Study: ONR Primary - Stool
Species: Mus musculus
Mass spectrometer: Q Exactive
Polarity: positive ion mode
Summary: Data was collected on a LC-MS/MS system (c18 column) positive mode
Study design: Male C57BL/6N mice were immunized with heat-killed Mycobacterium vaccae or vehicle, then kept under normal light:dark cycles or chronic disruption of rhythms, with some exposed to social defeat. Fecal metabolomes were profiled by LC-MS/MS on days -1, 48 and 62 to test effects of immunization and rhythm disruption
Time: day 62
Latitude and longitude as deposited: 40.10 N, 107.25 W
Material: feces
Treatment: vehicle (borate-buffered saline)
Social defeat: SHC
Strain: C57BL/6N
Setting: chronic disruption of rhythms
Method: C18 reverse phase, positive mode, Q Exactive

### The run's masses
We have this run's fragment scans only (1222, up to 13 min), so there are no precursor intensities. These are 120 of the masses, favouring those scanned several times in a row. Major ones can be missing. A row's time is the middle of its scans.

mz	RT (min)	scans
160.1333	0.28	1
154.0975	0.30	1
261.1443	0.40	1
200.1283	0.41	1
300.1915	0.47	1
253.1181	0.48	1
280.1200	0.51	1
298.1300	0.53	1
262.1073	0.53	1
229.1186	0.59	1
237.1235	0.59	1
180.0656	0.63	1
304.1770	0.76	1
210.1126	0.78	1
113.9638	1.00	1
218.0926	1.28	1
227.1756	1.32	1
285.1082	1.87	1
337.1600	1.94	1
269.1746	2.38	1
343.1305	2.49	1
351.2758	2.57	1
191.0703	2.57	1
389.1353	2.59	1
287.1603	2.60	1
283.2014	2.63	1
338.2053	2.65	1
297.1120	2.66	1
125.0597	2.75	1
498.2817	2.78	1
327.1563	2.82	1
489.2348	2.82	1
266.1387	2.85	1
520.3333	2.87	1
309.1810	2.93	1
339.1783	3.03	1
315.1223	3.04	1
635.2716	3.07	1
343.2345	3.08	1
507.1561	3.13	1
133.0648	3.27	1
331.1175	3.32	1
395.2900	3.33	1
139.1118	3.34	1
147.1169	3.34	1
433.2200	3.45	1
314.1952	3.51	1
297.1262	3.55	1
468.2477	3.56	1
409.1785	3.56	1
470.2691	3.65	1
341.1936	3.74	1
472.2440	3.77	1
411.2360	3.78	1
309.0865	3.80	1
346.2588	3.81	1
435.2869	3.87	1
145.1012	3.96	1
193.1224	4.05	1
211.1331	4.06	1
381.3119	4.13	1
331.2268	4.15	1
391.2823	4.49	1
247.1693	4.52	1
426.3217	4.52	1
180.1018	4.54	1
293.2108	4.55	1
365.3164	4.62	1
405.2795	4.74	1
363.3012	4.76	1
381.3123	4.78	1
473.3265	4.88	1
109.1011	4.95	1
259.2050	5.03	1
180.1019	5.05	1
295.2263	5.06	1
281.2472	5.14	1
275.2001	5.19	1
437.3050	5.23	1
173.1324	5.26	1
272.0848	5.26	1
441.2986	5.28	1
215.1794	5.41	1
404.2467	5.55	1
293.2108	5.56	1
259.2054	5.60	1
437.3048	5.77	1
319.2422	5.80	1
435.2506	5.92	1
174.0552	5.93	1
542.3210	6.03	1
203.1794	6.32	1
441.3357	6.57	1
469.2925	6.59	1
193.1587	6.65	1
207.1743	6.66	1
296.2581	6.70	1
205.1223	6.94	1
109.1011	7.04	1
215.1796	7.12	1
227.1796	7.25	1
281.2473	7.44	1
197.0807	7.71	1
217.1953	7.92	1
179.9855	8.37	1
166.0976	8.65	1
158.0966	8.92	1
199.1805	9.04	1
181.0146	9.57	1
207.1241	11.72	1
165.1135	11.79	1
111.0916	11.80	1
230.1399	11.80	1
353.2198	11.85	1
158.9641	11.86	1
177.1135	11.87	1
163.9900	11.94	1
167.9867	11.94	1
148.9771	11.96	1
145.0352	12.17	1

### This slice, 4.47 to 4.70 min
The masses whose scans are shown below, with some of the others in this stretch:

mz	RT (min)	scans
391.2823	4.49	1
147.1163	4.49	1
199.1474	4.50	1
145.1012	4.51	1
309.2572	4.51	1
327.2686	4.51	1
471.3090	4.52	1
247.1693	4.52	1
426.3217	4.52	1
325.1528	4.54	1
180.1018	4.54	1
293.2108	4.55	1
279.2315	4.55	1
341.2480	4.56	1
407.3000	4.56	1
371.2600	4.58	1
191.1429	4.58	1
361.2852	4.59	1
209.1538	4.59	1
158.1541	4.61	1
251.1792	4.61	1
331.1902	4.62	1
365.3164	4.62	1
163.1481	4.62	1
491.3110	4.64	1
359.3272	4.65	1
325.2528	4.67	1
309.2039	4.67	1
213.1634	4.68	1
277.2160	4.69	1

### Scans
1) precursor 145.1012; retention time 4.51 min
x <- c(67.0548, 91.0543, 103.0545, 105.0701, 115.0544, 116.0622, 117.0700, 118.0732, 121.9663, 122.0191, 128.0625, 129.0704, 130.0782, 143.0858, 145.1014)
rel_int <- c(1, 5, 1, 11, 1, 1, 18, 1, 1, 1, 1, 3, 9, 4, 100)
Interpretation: The ion is C11H13+.
Peak assignments:
  67.0548 C5H7+ (C6H6 lost)
  91.0543 C7H7+ (C4H6 lost)
  103.0545 C8H7+ (C3H6 lost)
  105.0701 C8H9+ (C3H4 lost)
  115.0544 C9H7+ (C2H6 lost)
  117.0700 C9H9+ (C2H4 lost)
  129.0704 C10H9+ (CH4 lost)
  130.0782 C10H10+•
  145.1014 precursor

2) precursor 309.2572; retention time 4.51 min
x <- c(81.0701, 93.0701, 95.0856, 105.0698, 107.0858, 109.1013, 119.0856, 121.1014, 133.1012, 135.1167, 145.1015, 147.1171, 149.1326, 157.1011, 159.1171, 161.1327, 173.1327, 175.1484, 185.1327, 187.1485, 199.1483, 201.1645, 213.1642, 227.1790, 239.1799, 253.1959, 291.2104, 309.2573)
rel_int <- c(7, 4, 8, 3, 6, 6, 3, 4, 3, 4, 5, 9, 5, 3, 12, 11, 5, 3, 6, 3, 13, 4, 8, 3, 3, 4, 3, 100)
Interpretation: The ion is C23H33+. This ion alone may not settle the call.
Peak assignments:
  81.0701 C6H9+
  93.0701 C7H9+
  95.0856 C7H11+
  105.0698 C8H9+
  107.0858 C8H11+
  109.1013 C8H13+
  119.0856 C9H11+
  121.1014 C9H13+
  133.1012 C10H13+
  135.1167 C10H15+
  145.1015 C11H13+
  147.1171 C11H15+
  149.1326 C11H17+
  157.1011 C12H13+
  159.1171 C12H15+
  161.1327 C12H17+
  173.1327 C13H17+
  175.1484 C13H19+
  185.1327 C14H17+
  187.1485 C14H19+
  199.1483 C15H19+
  201.1645 C15H21+
  213.1642 C16H21+ (C7H12 lost)
  227.1790 C17H23+ (C6H10 lost)
  239.1799 C18H23+ (C5H10 lost)
  253.1959 C19H25+ (C4H8 lost)
  309.2573 precursor

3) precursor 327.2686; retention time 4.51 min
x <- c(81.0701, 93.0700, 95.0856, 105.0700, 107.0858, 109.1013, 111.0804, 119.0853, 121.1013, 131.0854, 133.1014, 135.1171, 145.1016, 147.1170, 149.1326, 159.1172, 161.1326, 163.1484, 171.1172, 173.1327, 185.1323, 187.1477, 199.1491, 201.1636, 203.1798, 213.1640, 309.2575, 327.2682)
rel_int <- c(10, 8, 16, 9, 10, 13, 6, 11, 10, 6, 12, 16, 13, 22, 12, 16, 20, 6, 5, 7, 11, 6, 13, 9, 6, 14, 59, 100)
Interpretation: Level 3: related to the [M+H-2H2O]+ ion of Lithocholic acid, CC(CCC(=O)O)C1CCC2C3CCC4CC(O)CCC4(C)C3CCC12C, with -CH2 (-14.0157 Da). That gives C23H35O+. The scaffold is a hypothesis.
Peak assignments:
  81.0701 C6H9+
  93.0700 C7H9+
  95.0856 C7H11+
  105.0700 C8H9+
  107.0858 C8H11+
  109.1013 C8H13+
  119.0853 C9H11+
  121.1013 C9H13+
  131.0854 C10H11+
  133.1014 C10H13+
  135.1171 C10H15+
  145.1016 C11H13+
  147.1170 C11H15+
  149.1326 C11H17+
  159.1172 C12H15+
  161.1326 C12H17+
  163.1484 C12H19+
  171.1172 C13H15+
  173.1327 C13H17+
  185.1323 C14H17+
  187.1477 C14H19+
  199.1491 C15H19+
  201.1636 C15H21+
  203.1798 C15H23+
  213.1640 C16H21+
  309.2575 C23H33+ (H2O lost)
  327.2682 precursor

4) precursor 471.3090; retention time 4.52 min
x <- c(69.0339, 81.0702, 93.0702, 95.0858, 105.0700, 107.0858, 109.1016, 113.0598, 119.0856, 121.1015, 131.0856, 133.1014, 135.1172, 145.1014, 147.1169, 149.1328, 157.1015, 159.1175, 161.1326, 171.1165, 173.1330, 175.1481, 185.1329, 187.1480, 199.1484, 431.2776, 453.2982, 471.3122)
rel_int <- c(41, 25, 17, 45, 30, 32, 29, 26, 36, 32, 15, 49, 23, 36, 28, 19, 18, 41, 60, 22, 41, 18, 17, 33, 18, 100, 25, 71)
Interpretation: C29H43O5+; most likely C29H42O5 as [M+H]+. No structure assigned. This scan alone may not settle the call.
Peak assignments:
  69.0339 C4H5O+
  81.0702 C6H9+
  93.0702 C7H9+
  95.0858 C7H11+
  105.0700 C8H9+
  107.0858 C8H11+
  109.1016 C8H13+
  113.0598 C6H9O2+
  119.0856 C9H11+
  121.1015 C9H13+
  131.0856 C10H11+
  133.1014 C10H13+
  135.1172 C10H15+
  145.1014 C11H13+
  147.1169 C11H15+
  149.1328 C11H17+
  157.1015 C12H13+
  159.1175 C12H15+
  161.1326 C12H17+
  171.1165 C13H15+
  173.1330 C13H17+
  175.1481 C13H19+
  185.1329 C14H17+
  187.1480 C14H19+
  199.1484 C15H19+
  471.3122 precursor

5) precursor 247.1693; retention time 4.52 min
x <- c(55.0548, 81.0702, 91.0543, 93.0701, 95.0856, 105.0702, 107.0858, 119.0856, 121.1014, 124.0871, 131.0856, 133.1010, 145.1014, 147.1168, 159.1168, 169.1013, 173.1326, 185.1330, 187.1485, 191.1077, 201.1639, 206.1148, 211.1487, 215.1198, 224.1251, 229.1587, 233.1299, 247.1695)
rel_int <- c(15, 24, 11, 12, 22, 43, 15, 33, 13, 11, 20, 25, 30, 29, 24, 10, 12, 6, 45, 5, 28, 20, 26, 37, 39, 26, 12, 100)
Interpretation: The ion is C16H23O2+.
Peak assignments:
  55.0548 C4H7+
  81.0702 C6H9+
  91.0543 C7H7+
  93.0701 C7H9+
  95.0856 C7H11+
  105.0702 C8H9+
  107.0858 C8H11+
  119.0856 C9H11+
  121.1014 C9H13+
  131.0856 C10H11+
  133.1010 C10H13+
  145.1014 C11H13+
  147.1168 C11H15+
  159.1168 C12H15+ (C4H8O2 lost)
  169.1013 C13H13+
  173.1326 C13H17+ (C3H6O2 lost)
  185.1330 C14H17+ (C2H6O2 lost)
  187.1485 C14H19+ (C2H4O2 lost)
  191.1077 C12H15O2+ (C4H8 lost)
  201.1639 C15H21+ (CH2O2 lost)
  211.1487 C16H19+ (2 H2O lost)
  229.1587 C16H21O+ (H2O lost)
  247.1695 precursor

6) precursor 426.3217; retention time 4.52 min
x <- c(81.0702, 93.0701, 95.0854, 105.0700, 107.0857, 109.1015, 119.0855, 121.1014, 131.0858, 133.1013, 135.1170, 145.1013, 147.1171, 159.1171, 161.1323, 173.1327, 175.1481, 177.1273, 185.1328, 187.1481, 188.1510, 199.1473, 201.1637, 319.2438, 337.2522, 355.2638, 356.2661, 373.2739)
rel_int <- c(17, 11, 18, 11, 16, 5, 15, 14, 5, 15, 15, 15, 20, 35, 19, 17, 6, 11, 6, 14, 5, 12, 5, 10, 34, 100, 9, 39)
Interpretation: [M+NH4]+ of C24H40O5, probably Muricholic acid, CC(CCC(=O)O)C1CCC2C3C(O)C(O)C4CC(O)CCC4(C)C3CCC12C. Likely class: Steroids and steroid derivatives.
Peak assignments:
  81.0702 C6H9+
  93.0701 C7H9+
  95.0854 C7H11+
  105.0700 C8H9+
  107.0857 C8H11+
  109.1015 C8H13+
  119.0855 C9H11+
  121.1014 C9H13+
  131.0858 C10H11+
  133.1013 C10H13+
  135.1170 C10H15+
  145.1013 C11H13+
  147.1171 C11H15+
  159.1171 C12H15+
  161.1323 C12H17+
  173.1327 C13H17+
  175.1481 C13H19+
  177.1273 C12H17O+
  185.1328 C14H17+
  187.1481 C14H19+
  201.1637 C15H21+
  337.2522 C24H33O+
  355.2638 C24H35O2+
  373.2739 C24H37O3+ (2 H2O + NH3 lost)
Chance of each structure for C24H40O5 [M+NH4]+:
  Muricholic acid, CC(CCC(=O)O)C1CCC2C3C(O)C(O)C4CC(O)CCC4(C)C3CCC12C (0.72)
  CC(CCC(=O)O)C1CCC2C3C(O)CC4CC(O)CCC4(C)C3C(O)CC12C (0.05)
  other (0.23)

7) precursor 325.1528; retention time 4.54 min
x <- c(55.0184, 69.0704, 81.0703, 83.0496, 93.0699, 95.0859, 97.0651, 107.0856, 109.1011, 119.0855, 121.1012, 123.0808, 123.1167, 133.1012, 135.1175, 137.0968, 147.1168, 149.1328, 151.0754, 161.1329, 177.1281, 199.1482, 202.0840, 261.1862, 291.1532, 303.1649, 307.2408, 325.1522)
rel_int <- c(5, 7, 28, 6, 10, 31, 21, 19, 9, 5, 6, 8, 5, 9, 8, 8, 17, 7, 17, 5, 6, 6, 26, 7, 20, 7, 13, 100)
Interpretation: Tentatively CCC1=C(C)C(=O)NC1=Cc1[nH]c(C)c(CCC(=O)O)c1C or a related isomer (C17H22N2O3, [M+Na]+). Likely class: Tetrapyrroles and derivatives. This ion alone may not settle the call.
Peak assignments:
  55.0184 C3H3O+
  69.0704 C5H9+
  81.0703 C6H9+
  83.0496 C5H7O+
  93.0699 C7H9+
  95.0859 C7H11+
  97.0651 C6H9O+
  107.0856 C8H11+
  109.1011 C8H13+
  119.0855 C9H11+
  121.1012 C9H13+
  123.0808 C8H11O+
  123.1167 C9H15+
  133.1012 C10H13+
  135.1175 C10H15+
  137.0968 C9H13O+
  147.1168 C11H15+
  149.1328 C11H17+
  151.0754 C9H11O2+
  161.1329 C12H17+
  177.1281 C12H17O+
  199.1482 C15H19+
  202.0840 C10H13NNaO2+
  325.1522 precursor

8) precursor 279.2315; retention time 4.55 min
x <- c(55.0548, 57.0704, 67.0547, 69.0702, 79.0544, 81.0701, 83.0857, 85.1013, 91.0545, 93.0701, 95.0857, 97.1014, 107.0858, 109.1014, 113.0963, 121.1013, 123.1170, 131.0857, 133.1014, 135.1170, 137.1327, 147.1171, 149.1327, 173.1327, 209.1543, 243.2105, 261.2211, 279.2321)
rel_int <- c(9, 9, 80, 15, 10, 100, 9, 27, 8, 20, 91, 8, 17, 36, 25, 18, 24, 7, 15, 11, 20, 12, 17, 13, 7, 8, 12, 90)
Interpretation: The ion is C18H31O2+. Likely class: Fatty Acyls.
Peak assignments:
  55.0548 C4H7+
  57.0704 C4H9+
  67.0547 C5H7+
  69.0702 C5H9+
  79.0544 C6H7+
  81.0701 C6H9+
  83.0857 C6H11+
  85.1013 C6H13+
  91.0545 C7H7+
  93.0701 C7H9+
  95.0857 C7H11+
  97.1014 C7H13+
  107.0858 C8H11+
  109.1014 C8H13+
  113.0963 C7H13O+
  121.1013 C9H13+
  123.1170 C9H15+
  131.0857 C10H11+
  133.1014 C10H13+
  135.1170 C10H15+
  137.1327 C10H17+
  147.1171 C11H15+
  149.1327 C11H17+
  209.1543 C13H21O2+ (C5H10 lost)
  243.2105 C18H27+ (2 H2O lost)
  261.2211 C18H29O+ (H2O lost)
  279.2321 precursor

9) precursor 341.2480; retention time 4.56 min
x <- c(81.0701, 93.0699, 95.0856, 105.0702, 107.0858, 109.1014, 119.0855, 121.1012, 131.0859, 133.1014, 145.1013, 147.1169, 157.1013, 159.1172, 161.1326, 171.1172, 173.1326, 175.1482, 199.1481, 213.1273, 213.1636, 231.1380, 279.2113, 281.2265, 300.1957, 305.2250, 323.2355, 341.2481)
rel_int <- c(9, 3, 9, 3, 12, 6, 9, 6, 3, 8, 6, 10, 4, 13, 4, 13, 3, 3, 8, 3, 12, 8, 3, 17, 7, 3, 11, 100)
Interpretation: C23H33O2+; most likely C23H36O4 as [M+H-2H2O]+. No structure assigned.
Peak assignments:
  81.0701 C6H9+
  93.0699 C7H9+
  95.0856 C7H11+
  105.0702 C8H9+
  107.0858 C8H11+
  109.1014 C8H13+
  119.0855 C9H11+
  121.1012 C9H13+
  131.0859 C10H11+
  133.1014 C10H13+
  145.1013 C11H13+
  147.1169 C11H15+
  157.1013 C12H13+
  159.1172 C12H15+
  161.1326 C12H17+
  171.1172 C13H15+
  173.1326 C13H17+
  175.1482 C13H19+
  199.1481 C15H19+
  213.1273 C15H17O+
  213.1636 C16H21+
  231.1380 C15H19O2+
  279.2113 C21H27+ (C2H6O2 lost)
  281.2265 C21H29+ (C2H4O2 lost)
  341.2481 precursor
Chance of each structure for C23H36O4 [M+H-2H2O]+:
  CC(CC(=O)O)C1CCC2C3C=CC4CC(O)CCC4(C)C3CC(O)C12C (0.08)
  CC(CC(=O)O)C1C=CC2C3C(O)CC4CC(O)CCC4(C)C3CCC12C (in silico) (0.03)
  other (0.89)

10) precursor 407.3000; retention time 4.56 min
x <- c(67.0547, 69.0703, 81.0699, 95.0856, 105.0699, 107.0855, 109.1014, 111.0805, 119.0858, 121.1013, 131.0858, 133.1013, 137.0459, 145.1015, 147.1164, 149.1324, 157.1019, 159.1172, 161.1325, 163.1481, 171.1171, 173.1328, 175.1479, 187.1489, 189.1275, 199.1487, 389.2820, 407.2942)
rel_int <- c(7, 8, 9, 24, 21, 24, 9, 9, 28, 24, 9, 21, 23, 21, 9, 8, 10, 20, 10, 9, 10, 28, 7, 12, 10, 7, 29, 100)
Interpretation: Low-mass fragments fit 173.1328 C13H17+, 171.1171 C13H15+, 163.1481 C12H19+, 161.1325 C12H17+, 159.1172 C12H15+, 157.1019 C12H13+, 149.1324 C11H17+, 147.1164 C11H15+, 145.1015 C11H13+, 137.0459 C5H5N4O+, 133.1013 C10H13+, 131.0858 C10H11+, 121.1013 C9H13+, 119.0858 C9H11+, 111.0805 C7H11O+, 109.1014 C8H13+, 107.0855 C8H11+, 105.0699 C8H9+, 95.0856 C7H11+, 81.0699 C6H9+, 69.0703 C5H9+, 67.0547 C5H7+. Formula: undetermined. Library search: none.

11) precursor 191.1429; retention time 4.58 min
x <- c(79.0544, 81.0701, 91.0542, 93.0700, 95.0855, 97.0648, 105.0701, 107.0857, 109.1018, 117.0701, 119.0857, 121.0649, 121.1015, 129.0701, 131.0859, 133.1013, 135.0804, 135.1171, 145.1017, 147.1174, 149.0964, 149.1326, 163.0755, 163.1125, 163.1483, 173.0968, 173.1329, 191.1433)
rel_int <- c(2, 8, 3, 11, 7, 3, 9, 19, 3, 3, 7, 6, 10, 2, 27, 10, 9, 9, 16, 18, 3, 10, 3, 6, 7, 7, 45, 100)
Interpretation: The ion is C13H19O+.
Peak assignments:
  79.0544 C6H7+
  81.0701 C6H9+
  91.0542 C7H7+
  93.0700 C7H9+ (C6H10O lost)
  95.0855 C7H11+ (C6H8O lost)
  97.0648 C6H9O+ (C7H10 lost)
  105.0701 C8H9+ (C5H10O lost)
  107.0857 C8H11+ (C5H8O lost)
  109.1018 C8H13+ (C5H6O lost)
  117.0701 C9H9+ (C4H10O lost)
  119.0857 C9H11+ (C4H8O lost)
  121.0649 C8H9O+ (C5H10 lost)
  121.1015 C9H13+ (C4H6O lost)
  129.0701 C10H9+
  131.0859 C10H11+ (C3H8O lost)
  133.1013 C10H13+ (C3H6O lost)
  135.0804 C9H11O+ (C4H8 lost)
  135.1171 C10H15+ (C3H4O lost)
  145.1017 C11H13+ (C2H6O lost)
  147.1174 C11H15+ (C2H4O lost)
  149.0964 C10H13O+ (C3H6 lost)
  149.1326 C11H17+ (C2H2O lost)
  163.1125 C11H15O+ (C2H4 lost)
  163.1483 C12H19+ (CO lost)
  173.1329 C13H17+ (H2O lost)
  191.1433 precursor

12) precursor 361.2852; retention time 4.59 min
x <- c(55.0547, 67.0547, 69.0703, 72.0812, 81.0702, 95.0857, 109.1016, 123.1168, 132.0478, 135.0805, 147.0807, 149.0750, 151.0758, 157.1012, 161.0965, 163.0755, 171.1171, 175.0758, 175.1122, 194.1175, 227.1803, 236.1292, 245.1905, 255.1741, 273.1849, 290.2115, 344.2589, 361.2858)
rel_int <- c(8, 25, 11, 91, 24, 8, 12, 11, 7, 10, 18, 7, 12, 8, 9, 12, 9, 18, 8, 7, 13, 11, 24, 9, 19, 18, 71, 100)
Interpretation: The ion is C22H37N2O2+.
Peak assignments:
  55.0547 C4H7+
  67.0547 C5H7+
  69.0703 C5H9+
  72.0812 C4H10N+
  81.0702 C6H9+
  95.0857 C7H11+
  109.1016 C8H13+
  123.1168 C9H15+
  135.0805 C9H11O+
  147.0807 C10H11O+
  151.0758 C9H11O2+
  157.1012 C12H13+
  161.0965 C11H13O+
  163.0755 C10H11O2+
  171.1171 C13H15+
  175.0758 C11H11O2+
  175.1122 C12H15O+
  194.1175 C11H16NO2+
  227.1803 C17H23+
  245.1905 C17H25O+
  273.1849 C18H25O2+ (C4H12N2 lost)
  290.2115 C18H28NO2+ (C4H9N lost)
  344.2589 C22H34NO2+ (NH3 lost)
  361.2858 precursor

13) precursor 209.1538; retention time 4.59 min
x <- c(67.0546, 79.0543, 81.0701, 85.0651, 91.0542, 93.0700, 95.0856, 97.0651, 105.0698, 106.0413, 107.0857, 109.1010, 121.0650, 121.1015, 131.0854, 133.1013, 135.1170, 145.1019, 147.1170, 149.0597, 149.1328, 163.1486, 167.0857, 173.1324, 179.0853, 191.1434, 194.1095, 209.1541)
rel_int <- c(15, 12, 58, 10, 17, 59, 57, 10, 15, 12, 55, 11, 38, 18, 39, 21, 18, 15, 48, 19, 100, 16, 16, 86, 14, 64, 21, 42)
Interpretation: The ion is C13H21O2+.
Peak assignments:
  67.0546 C5H7+
  79.0543 C6H7+
  81.0701 C6H9+
  85.0651 C5H9O+
  91.0542 C7H7+
  93.0700 C7H9+
  95.0856 C7H11+
  97.0651 C6H9O+
  105.0698 C8H9+
  106.0413 C7H6O+•
  107.0857 C8H11+
  109.1010 C8H13+
  121.0650 C8H9O+ (C5H12O lost)
  121.1015 C9H13+ (C4H8O2 lost)
  131.0854 C10H11+
  133.1013 C10H13+ (C3H8O2 lost)
  135.1170 C10H15+ (C3H6O2 lost)
  145.1019 C11H13+
  147.1170 C11H15+ (C2H6O2 lost)
  149.1328 C11H17+ (C2H4O2 lost)
  163.1486 C12H19+ (CH2O2 lost)
  173.1324 C13H17+ (2 H2O lost)
  191.1434 C13H19O+ (H2O lost)
  209.1541 precursor
Chance of each structure for C13H20O2 [M+H]+:
  CC(=O)C=CC12OC1(C)CCCC2(C)C (0.11)
  3,3,5-trimethyl-4-[(E)-3-oxobut-1-enyl]cyclohexan-1-one, CC(=O)C=CC1C(C)CC(=O)CC1(C)C (0.03)
  other (0.86)

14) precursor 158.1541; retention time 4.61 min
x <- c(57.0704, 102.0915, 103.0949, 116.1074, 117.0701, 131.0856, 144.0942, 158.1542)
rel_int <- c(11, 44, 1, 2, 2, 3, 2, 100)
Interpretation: C9H20NO+; most likely C9H19NO as [M+H]+. No structure assigned.
Peak assignments:
  57.0704 C4H9+
  102.0915 C5H12NO+ (C4H8 lost)
  158.1542 precursor

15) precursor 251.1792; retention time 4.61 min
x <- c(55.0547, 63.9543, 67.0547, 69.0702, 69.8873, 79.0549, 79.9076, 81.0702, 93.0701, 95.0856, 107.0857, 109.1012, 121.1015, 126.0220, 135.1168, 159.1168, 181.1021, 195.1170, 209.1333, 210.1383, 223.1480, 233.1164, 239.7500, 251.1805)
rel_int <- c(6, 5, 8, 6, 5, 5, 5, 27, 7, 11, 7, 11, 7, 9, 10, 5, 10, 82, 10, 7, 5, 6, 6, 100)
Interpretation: The ion is C19H23+.
Peak assignments:
  55.0547 C4H7+
  67.0547 C5H7+
  69.0702 C5H9+
  79.0549 C6H7+
  81.0702 C6H9+
  93.0701 C7H9+
  95.0856 C7H11+
  107.0857 C8H11+
  109.1012 C8H13+
  121.1015 C9H13+
  135.1168 C10H15+
  159.1168 C12H15+ (C7H8 lost)
  181.1021 C14H13+ (C5H10 lost)
  195.1170 C15H15+ (C4H8 lost)
  209.1333 C16H17+ (C3H6 lost)
  223.1480 C17H19+ (C2H4 lost)
  251.1805 precursor

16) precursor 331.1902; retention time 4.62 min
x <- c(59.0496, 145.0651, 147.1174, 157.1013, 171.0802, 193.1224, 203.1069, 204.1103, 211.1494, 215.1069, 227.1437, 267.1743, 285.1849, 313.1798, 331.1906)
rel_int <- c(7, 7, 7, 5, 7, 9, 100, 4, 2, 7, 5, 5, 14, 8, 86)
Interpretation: Level 3: related to the [M+H]+ ion of 1,4a-dimethyl-9-oxo-7-propan-2-yl-3,4,10,10a-tetrahydro-2H-phenanthrene-1-carboxylic acid, CC(C)c1ccc2c(c1)C(=O)CC1C(C)(C(=O)O)CCCC21C, with +O (+15.9949 Da). Likely C20H26O4, observed as [M+H]+. Likely change: an extra oxygen (hydroxylated or oxidized form). The scaffold is a hypothesis.
Peak assignments:
  145.0651 C10H9O+
  147.1174 C11H15+
  171.0802 C12H11O+
  203.1069 C13H15O2+
  215.1069 C14H15O2+
  227.1437 C16H19O+
  267.1743 C19H23O+ (CH2O2 + H2O lost)
  285.1849 C19H25O2+ (CH2O2 lost)
  331.1906 precursor

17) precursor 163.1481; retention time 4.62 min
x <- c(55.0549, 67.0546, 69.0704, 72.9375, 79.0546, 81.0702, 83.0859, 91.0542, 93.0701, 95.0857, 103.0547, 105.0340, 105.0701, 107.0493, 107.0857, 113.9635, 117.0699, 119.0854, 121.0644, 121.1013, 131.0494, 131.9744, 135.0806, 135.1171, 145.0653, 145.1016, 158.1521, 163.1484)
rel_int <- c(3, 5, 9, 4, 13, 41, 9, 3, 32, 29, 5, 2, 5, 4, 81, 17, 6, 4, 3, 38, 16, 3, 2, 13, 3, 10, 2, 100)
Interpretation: The ion is C12H19+.
Peak assignments:
  67.0546 C5H7+ (C7H12 lost)
  69.0704 C5H9+ (C7H10 lost)
  79.0546 C6H7+ (C6H12 lost)
  81.0702 C6H9+ (C6H10 lost)
  83.0859 C6H11+ (C6H8 lost)
  93.0701 C7H9+ (C5H10 lost)
  95.0857 C7H11+ (C5H8 lost)
  105.0701 C8H9+ (C4H10 lost)
  107.0857 C8H11+ (C4H8 lost)
  119.0854 C9H11+ (C3H8 lost)
  121.1013 C9H13+ (C3H6 lost)
  135.1171 C10H15+ (C2H4 lost)
  163.1484 precursor

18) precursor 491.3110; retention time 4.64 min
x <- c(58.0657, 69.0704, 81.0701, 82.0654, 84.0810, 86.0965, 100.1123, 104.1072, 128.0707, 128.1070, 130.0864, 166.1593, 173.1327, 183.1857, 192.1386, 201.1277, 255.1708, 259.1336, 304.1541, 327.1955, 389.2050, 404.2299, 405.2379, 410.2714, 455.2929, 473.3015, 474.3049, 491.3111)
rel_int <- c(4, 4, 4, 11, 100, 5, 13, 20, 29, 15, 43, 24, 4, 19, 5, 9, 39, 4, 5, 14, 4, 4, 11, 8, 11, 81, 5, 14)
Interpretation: Tentative composition C27H43N2O6+.
Peak assignments:
  69.0704 C5H9+
  82.0654 C5H8N+
  84.0810 C5H10N+
  86.0965 C5H12N+
  100.1123 C6H14N+
  104.1072 C5H14NO+
  128.0707 C6H10NO2+
  128.1070 C7H14NO+
  130.0864 C6H12NO2+
  166.1593 C11H20N+
  183.1857 C11H23N2+
  192.1386 C12H18NO+
  201.1277 C14H17O+
  255.1708 C13H23N2O3+
  259.1336 C16H19O3+
  304.1541 C17H22NO4+
  327.1955 C21H27O3+
  405.2379 C22H33N2O5+ (C5H10O lost)
  473.3015 C27H41N2O5+ (H2O lost)
  491.3111 precursor

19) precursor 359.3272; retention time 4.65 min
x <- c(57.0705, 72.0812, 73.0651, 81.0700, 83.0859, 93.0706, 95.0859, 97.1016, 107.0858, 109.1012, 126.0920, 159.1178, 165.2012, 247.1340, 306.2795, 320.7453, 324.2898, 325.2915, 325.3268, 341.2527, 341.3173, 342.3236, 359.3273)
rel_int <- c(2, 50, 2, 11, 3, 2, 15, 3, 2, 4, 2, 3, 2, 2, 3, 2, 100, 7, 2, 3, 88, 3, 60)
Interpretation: C20H43N2O3+; most likely C20H42N2O3 as [M+H]+. No structure assigned.
Peak assignments:
  72.0812 C4H10N+
  81.0700 C6H9+
  95.0859 C7H11+
  324.2898 C20H38NO2+ (H2O + NH3 lost)
  341.3173 C20H41N2O2+ (H2O lost)
  359.3273 precursor
Chance of each structure for C20H42N2O3 [M+H]+:
  NCCCCNC(=O)CCCCCCCCC(O)CCCCCCO (in silico) (0.08)
  NCCCCNC(=O)CCCCCCCC(O)CCCCCCCO (in silico) (0.07)
  other (0.85)

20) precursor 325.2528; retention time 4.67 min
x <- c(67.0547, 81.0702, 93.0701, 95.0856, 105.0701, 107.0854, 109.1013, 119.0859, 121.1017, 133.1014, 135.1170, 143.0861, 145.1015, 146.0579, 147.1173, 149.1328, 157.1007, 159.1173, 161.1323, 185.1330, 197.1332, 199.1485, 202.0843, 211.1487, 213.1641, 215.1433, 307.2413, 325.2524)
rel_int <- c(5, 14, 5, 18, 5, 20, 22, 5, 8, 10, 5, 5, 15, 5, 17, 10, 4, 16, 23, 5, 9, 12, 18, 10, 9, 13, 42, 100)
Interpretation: The ion is C23H33O+.
Peak assignments:
  67.0547 C5H7+
  81.0702 C6H9+
  93.0701 C7H9+
  95.0856 C7H11+
  105.0701 C8H9+
  107.0854 C8H11+
  109.1013 C8H13+
  119.0859 C9H11+
  121.1017 C9H13+
  133.1014 C10H13+
  135.1170 C10H15+
  143.0861 C11H11+
  145.1015 C11H13+
  147.1173 C11H15+
  149.1328 C11H17+
  157.1007 C12H13+
  159.1173 C12H15+
  161.1323 C12H17+
  185.1330 C14H17+
  197.1332 C15H17+
  199.1485 C15H19+
  211.1487 C16H19+
  213.1641 C16H21+
  215.1433 C15H19O+
  307.2413 C23H31+ (H2O lost)
  325.2524 precursor
Chance of each structure:
  CC12CCC(O)CC1=CCC1C2CCC2(C)C1CC1CCCC(=O)C12 as [M+H-H2O]+ (0.06)
  CC12CCC(O)CC1CCC1C2CCC23CC4CC4C(=O)C2CCC13 as [M+H-H2O]+ (0.05)
  CC12CCC3C(C(=O)CC4CC(O)CCC43C)C1CCC2CCCC=O as [M+H-2H2O]+ (0.03)
  other (0.86)

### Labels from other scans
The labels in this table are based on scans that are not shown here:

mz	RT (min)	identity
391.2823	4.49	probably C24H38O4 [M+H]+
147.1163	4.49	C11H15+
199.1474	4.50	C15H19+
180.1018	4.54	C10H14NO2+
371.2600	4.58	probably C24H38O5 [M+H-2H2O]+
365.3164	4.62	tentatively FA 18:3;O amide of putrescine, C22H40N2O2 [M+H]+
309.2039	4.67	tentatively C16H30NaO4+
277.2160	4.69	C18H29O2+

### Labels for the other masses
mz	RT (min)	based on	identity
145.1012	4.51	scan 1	C11H13+
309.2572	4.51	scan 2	probably C23H33+
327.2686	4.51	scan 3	C23H35O+
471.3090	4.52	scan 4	probably C29H42O5 [M+H]+
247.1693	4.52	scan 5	C16H23O2+
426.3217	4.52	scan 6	likely Muricholic acid, C24H40O5 [M+NH4]+
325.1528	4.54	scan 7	tentatively CCC1=C(C)C(=O)NC1=Cc1[nH]c(C)c(CCC(=O)O)c1C or an isomer, C17H22N2O3 [M+Na]+
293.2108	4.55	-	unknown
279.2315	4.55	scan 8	C18H31O2+
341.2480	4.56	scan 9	probably C23H36O4 [M+H-2H2O]+
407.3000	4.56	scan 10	unknown
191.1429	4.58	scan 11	C13H19O+
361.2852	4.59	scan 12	C22H37N2O2+
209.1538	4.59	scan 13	C13H21O2+
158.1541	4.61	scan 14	probably C9H19NO [M+H]+
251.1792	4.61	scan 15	C19H23+
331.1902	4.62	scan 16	probably C20H26O4 [M+H]+
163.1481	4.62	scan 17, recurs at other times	C12H19+ (perhaps background, or a peak's tail)
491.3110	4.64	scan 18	tentatively C27H43N2O6+
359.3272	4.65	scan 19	probably C20H42N2O3 [M+H]+
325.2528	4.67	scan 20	C23H33O+
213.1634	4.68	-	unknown